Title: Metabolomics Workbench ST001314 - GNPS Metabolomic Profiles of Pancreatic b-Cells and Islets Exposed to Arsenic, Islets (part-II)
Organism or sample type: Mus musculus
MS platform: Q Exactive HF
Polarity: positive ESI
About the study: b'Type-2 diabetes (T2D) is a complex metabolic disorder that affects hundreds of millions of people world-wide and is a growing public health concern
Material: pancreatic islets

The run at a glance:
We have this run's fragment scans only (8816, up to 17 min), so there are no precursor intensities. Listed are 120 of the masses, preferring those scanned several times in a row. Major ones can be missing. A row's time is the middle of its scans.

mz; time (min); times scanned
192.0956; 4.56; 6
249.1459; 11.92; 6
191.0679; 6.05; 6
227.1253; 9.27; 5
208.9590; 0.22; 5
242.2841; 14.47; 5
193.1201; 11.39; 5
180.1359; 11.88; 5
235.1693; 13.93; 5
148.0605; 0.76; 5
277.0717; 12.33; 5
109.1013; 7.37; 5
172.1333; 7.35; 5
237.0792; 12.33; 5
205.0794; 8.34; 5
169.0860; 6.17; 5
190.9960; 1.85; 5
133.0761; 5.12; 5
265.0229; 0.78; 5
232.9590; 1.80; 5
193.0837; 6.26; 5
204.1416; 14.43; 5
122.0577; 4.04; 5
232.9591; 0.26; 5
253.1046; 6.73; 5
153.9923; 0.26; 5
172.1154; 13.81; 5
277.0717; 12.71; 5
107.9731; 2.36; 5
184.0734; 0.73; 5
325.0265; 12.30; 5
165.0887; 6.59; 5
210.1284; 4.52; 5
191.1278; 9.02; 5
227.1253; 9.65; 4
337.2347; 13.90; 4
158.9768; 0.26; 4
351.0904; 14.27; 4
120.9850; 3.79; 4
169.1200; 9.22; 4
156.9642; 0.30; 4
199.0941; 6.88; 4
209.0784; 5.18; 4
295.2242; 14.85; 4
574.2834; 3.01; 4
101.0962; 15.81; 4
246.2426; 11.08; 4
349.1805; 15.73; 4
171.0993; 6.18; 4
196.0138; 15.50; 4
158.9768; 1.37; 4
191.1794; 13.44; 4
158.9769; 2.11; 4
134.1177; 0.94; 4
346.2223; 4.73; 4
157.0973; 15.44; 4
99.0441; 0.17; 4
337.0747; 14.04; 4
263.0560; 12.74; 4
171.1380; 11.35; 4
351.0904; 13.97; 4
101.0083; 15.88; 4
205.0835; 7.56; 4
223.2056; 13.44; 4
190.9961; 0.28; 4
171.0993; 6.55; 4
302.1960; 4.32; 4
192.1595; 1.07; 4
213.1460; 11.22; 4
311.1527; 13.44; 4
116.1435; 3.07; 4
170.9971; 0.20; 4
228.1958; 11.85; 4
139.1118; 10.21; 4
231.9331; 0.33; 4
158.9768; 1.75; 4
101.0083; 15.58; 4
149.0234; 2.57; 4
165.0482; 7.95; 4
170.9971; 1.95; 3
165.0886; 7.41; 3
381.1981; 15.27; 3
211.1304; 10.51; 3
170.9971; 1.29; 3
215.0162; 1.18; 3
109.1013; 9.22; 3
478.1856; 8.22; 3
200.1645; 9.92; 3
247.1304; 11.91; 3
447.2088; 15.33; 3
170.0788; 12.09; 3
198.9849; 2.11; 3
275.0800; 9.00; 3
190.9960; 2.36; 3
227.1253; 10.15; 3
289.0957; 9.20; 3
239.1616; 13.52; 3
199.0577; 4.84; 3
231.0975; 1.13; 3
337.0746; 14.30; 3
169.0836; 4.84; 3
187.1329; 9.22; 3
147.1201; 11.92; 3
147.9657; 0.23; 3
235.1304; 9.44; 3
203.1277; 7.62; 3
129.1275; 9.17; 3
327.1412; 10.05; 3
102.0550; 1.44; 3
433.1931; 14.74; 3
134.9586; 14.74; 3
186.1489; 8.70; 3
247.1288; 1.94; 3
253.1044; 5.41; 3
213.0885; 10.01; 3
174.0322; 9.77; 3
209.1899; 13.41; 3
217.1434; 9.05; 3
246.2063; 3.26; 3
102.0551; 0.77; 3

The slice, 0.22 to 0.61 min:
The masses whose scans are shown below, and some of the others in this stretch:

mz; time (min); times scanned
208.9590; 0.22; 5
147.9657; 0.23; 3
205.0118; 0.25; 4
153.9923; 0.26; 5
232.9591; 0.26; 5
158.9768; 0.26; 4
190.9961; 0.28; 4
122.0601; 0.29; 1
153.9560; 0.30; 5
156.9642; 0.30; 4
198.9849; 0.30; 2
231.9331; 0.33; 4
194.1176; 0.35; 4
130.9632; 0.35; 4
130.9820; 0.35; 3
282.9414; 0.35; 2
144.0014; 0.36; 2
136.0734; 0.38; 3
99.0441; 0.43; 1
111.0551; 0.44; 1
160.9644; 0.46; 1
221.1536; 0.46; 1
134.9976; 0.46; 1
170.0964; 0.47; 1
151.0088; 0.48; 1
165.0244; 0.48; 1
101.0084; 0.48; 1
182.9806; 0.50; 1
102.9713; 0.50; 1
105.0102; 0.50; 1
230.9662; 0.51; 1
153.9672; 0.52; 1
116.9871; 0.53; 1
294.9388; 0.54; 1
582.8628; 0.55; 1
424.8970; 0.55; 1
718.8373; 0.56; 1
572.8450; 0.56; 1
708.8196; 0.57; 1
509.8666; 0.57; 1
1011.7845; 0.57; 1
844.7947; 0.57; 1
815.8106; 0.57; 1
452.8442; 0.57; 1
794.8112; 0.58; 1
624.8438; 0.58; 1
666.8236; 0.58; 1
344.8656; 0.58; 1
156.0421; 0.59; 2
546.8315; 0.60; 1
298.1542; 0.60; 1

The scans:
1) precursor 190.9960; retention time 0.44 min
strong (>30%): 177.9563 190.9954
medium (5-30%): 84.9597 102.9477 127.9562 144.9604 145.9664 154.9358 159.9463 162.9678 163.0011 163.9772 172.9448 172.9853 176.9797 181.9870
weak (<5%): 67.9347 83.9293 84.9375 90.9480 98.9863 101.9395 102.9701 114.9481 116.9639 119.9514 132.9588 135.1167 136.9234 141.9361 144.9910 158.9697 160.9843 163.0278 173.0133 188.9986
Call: Reads as inorganic or metal-containing ion. Estimated probability 0.80.

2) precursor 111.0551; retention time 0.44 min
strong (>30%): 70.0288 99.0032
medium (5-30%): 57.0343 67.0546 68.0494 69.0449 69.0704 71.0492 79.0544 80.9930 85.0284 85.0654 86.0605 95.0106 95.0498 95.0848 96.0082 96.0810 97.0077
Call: Ion formula probably C5H7N2O+. A better scan would help confirm this. Much of the strong signal is not assigned to this ion.

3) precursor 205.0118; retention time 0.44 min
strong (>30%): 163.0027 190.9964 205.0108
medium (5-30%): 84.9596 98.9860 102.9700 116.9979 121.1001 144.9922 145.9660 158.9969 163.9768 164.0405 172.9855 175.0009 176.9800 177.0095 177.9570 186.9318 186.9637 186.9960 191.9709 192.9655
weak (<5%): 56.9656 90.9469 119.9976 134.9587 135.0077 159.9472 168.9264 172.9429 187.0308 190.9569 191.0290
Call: Reads as inorganic or metal-containing ion. Estimated probability 0.80.

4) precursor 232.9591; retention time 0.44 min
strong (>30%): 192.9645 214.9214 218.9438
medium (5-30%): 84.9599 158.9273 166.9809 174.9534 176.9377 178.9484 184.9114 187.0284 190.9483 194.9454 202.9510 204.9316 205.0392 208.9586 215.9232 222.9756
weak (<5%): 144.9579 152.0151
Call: Reads as inorganic or metal-containing ion. Estimated probability 0.80.

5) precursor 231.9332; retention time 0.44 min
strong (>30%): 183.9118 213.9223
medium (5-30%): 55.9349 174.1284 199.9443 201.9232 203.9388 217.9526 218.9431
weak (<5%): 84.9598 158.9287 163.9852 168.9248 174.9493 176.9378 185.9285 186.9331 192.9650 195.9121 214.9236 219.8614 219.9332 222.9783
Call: Reads as inorganic or metal-containing ion. Estimated probability 0.80.

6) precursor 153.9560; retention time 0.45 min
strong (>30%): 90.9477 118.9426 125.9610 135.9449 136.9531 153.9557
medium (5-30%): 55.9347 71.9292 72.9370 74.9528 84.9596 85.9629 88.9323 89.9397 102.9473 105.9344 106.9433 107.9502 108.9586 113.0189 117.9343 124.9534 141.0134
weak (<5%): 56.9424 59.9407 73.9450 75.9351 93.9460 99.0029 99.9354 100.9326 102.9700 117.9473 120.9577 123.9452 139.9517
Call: Reads as inorganic or metal-containing ion. Estimated probability 0.80.

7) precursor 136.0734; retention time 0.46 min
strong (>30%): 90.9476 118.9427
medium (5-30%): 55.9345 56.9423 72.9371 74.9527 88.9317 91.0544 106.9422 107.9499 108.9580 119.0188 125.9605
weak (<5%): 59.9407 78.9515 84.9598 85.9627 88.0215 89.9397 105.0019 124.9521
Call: Reads as inorganic or metal-containing ion. Estimated probability 0.80.

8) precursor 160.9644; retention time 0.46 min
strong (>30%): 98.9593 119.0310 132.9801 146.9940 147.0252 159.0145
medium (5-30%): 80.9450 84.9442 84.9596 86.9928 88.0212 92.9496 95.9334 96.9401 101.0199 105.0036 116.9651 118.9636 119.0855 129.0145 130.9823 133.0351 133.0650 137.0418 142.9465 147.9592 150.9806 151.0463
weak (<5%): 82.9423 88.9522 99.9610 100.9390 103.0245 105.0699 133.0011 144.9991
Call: Reads as inorganic or metal-containing ion. A better scan would help confirm this. Estimated probability 0.78.

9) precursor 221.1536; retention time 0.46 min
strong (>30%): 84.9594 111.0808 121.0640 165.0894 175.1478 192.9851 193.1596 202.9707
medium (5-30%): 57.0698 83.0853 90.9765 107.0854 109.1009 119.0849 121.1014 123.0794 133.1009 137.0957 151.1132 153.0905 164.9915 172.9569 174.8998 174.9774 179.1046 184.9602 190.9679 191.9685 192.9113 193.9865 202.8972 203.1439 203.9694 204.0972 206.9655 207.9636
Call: Ion formula probably C14H21O2+.

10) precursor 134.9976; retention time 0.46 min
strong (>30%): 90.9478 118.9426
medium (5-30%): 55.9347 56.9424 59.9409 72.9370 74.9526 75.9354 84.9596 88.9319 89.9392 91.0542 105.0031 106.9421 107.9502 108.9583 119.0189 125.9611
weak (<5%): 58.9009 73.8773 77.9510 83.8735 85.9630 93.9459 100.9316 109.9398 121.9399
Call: Reads as inorganic or metal-containing ion. Estimated probability 0.80.

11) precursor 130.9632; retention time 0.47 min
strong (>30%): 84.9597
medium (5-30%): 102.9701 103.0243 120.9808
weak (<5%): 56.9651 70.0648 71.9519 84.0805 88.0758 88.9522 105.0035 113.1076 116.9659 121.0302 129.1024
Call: Reads as inorganic or metal-containing ion. Estimated probability 0.80.

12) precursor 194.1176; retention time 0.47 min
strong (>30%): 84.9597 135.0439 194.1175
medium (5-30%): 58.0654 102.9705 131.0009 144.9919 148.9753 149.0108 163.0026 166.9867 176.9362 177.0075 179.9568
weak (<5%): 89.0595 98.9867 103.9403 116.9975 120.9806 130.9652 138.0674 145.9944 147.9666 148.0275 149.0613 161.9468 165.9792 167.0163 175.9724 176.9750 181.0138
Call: The ion is C11H16NO2+. A better scan would help confirm this. Much of the strong signal is not assigned to this ion.

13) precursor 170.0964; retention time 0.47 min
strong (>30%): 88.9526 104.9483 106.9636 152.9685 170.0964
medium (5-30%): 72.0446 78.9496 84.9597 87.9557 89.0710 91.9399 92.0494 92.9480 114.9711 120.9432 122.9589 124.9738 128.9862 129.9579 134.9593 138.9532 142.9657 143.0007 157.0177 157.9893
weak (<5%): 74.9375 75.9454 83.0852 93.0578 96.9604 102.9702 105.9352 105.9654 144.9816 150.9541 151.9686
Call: Ion formula probably C12H12N+. Much of the strong signal is not assigned to this ion.

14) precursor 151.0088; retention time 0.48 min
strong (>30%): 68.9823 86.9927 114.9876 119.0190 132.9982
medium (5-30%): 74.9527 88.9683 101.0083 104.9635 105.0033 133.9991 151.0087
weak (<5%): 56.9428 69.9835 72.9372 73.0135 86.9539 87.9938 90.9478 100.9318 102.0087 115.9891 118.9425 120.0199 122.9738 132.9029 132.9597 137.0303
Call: Reads as magnesium adduct ion (MgC2H7O6+). Estimated probability 0.72.

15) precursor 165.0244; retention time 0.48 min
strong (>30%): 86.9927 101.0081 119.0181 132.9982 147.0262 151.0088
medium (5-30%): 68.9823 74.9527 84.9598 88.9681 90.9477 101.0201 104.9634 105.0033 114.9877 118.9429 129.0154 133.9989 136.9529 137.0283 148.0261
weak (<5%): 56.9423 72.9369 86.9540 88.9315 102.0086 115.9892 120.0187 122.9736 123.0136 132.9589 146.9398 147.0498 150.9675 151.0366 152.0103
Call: Losses from the precursor: CH4O to 132.9982, CH2O2 to 119.0181, C2H4O2 to 105.0033, CH2O2 + H2O to 101.0081. No confident formula. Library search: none.

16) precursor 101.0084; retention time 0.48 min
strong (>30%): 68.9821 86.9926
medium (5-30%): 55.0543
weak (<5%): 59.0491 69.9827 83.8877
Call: Reads as magnesium adduct ion (MgC2H5O3+). Estimated probability 0.76.

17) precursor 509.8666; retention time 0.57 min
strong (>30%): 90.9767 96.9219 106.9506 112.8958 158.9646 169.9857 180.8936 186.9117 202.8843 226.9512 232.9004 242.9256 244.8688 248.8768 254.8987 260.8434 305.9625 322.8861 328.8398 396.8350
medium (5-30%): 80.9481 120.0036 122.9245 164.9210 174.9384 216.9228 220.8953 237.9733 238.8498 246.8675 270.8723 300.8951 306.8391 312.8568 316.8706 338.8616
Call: Reads as inorganic or metal-containing ion. Estimated probability 0.65.

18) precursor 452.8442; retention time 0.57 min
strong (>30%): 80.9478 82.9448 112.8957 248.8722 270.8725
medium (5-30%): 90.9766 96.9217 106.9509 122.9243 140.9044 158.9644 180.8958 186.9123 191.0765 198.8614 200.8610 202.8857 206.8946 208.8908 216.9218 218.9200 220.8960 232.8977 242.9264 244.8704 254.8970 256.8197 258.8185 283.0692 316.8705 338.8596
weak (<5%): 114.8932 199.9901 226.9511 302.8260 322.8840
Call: Reads as inorganic or metal-containing ion. Estimated probability 0.65.

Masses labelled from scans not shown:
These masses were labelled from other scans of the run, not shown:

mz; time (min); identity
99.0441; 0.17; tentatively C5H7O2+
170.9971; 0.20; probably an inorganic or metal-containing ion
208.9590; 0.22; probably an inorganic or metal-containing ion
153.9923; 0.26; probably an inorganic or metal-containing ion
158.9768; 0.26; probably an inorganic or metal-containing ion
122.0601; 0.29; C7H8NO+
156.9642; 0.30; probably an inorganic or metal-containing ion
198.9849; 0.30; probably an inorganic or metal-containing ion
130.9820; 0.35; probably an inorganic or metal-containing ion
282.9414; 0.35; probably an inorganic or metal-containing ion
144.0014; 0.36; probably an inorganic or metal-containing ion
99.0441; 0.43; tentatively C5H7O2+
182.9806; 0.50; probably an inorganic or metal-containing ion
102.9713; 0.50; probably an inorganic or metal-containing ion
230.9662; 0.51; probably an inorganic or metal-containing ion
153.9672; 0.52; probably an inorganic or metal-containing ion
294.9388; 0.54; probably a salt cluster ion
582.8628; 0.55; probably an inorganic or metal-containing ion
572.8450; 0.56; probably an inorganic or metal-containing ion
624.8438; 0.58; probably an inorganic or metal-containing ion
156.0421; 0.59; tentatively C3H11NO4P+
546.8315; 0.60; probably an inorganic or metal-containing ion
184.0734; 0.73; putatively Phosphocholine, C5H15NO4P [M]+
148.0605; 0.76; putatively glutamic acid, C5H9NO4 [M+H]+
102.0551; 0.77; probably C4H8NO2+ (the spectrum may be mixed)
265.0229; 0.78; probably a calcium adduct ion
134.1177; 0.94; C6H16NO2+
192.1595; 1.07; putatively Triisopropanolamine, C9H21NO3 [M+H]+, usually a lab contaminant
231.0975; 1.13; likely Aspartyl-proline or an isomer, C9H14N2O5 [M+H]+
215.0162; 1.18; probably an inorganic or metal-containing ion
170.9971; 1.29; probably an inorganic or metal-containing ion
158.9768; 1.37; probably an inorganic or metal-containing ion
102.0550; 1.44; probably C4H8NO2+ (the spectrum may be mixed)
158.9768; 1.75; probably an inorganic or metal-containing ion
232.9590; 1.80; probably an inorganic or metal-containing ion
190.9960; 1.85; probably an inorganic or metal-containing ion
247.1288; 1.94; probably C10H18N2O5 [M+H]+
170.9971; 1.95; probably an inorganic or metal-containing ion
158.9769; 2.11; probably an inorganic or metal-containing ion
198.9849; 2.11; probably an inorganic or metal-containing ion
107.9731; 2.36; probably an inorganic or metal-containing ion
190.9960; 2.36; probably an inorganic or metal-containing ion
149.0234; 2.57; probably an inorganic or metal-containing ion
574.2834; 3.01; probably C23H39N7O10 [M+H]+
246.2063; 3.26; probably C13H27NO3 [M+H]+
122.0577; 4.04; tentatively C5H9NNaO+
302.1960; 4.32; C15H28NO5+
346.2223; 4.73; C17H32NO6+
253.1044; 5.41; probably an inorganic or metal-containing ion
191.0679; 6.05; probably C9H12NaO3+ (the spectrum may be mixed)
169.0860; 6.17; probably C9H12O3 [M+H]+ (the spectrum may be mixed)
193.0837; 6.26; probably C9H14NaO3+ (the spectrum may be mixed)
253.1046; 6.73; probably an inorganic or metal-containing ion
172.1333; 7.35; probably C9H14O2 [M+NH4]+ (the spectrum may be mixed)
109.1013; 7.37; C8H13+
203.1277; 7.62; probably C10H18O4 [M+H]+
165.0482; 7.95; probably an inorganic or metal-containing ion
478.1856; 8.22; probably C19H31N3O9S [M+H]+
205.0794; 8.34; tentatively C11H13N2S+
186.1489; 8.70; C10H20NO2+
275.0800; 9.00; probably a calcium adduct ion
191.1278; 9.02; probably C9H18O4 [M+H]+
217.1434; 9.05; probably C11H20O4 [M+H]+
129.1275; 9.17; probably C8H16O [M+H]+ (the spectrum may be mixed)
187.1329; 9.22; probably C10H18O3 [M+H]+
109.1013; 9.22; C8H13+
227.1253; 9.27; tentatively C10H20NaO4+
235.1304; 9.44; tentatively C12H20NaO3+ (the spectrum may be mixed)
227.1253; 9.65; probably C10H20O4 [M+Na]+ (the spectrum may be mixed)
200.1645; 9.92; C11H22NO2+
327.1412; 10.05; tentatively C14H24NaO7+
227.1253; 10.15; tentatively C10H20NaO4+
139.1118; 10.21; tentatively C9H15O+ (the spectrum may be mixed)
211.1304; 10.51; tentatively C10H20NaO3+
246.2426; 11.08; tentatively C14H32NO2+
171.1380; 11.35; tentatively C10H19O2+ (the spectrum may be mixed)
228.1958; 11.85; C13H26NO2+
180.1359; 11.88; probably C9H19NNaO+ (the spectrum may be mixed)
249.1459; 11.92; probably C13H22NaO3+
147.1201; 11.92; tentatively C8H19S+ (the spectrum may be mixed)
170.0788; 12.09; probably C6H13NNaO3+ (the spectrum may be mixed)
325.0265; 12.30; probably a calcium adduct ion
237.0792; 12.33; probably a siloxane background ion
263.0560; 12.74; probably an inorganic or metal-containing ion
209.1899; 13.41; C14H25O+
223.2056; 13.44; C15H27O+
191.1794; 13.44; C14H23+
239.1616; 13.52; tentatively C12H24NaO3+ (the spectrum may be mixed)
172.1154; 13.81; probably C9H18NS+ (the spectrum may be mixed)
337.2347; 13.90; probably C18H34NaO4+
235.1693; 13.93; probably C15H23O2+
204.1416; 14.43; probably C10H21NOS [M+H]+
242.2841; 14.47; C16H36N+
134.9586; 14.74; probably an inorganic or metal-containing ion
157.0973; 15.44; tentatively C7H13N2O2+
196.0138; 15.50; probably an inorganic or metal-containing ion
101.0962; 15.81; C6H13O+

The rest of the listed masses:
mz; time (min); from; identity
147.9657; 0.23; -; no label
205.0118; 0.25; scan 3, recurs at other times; probably an inorganic or metal-containing ion (perhaps background, or a peak's tail)
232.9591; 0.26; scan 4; probably an inorganic or metal-containing ion
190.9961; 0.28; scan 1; probably an inorganic or metal-containing ion
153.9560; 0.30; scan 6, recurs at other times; probably an inorganic or metal-containing ion (perhaps background, or a peak's tail)
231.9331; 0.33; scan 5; probably an inorganic or metal-containing ion
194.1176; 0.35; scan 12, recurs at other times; probably C11H16NO2+ (the spectrum may be mixed) (perhaps background, or a peak's tail)
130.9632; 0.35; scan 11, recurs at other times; probably an inorganic or metal-containing ion (perhaps background, or a peak's tail)
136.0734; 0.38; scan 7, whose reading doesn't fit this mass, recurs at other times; no label (perhaps background, or a peak's tail)
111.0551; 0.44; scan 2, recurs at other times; tentatively C5H7N2O+ (the spectrum may be mixed) (perhaps background, or a peak's tail)
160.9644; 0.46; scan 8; probably an inorganic or metal-containing ion
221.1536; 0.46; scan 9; tentatively C14H21O2+
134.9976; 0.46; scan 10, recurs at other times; probably an inorganic or metal-containing ion (perhaps background, or a peak's tail)
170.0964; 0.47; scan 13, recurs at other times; tentatively C12H12N+ (the spectrum may be mixed) (perhaps background, or a peak's tail)
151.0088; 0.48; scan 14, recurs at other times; probably a magnesium adduct ion (perhaps background, or a peak's tail)
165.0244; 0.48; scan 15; no label
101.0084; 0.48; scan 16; probably a magnesium adduct ion
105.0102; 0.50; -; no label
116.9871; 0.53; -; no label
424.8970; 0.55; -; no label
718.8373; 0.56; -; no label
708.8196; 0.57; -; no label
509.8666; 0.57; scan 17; probably an inorganic or metal-containing ion
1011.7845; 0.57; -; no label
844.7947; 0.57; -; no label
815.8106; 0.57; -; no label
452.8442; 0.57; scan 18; probably an inorganic or metal-containing ion
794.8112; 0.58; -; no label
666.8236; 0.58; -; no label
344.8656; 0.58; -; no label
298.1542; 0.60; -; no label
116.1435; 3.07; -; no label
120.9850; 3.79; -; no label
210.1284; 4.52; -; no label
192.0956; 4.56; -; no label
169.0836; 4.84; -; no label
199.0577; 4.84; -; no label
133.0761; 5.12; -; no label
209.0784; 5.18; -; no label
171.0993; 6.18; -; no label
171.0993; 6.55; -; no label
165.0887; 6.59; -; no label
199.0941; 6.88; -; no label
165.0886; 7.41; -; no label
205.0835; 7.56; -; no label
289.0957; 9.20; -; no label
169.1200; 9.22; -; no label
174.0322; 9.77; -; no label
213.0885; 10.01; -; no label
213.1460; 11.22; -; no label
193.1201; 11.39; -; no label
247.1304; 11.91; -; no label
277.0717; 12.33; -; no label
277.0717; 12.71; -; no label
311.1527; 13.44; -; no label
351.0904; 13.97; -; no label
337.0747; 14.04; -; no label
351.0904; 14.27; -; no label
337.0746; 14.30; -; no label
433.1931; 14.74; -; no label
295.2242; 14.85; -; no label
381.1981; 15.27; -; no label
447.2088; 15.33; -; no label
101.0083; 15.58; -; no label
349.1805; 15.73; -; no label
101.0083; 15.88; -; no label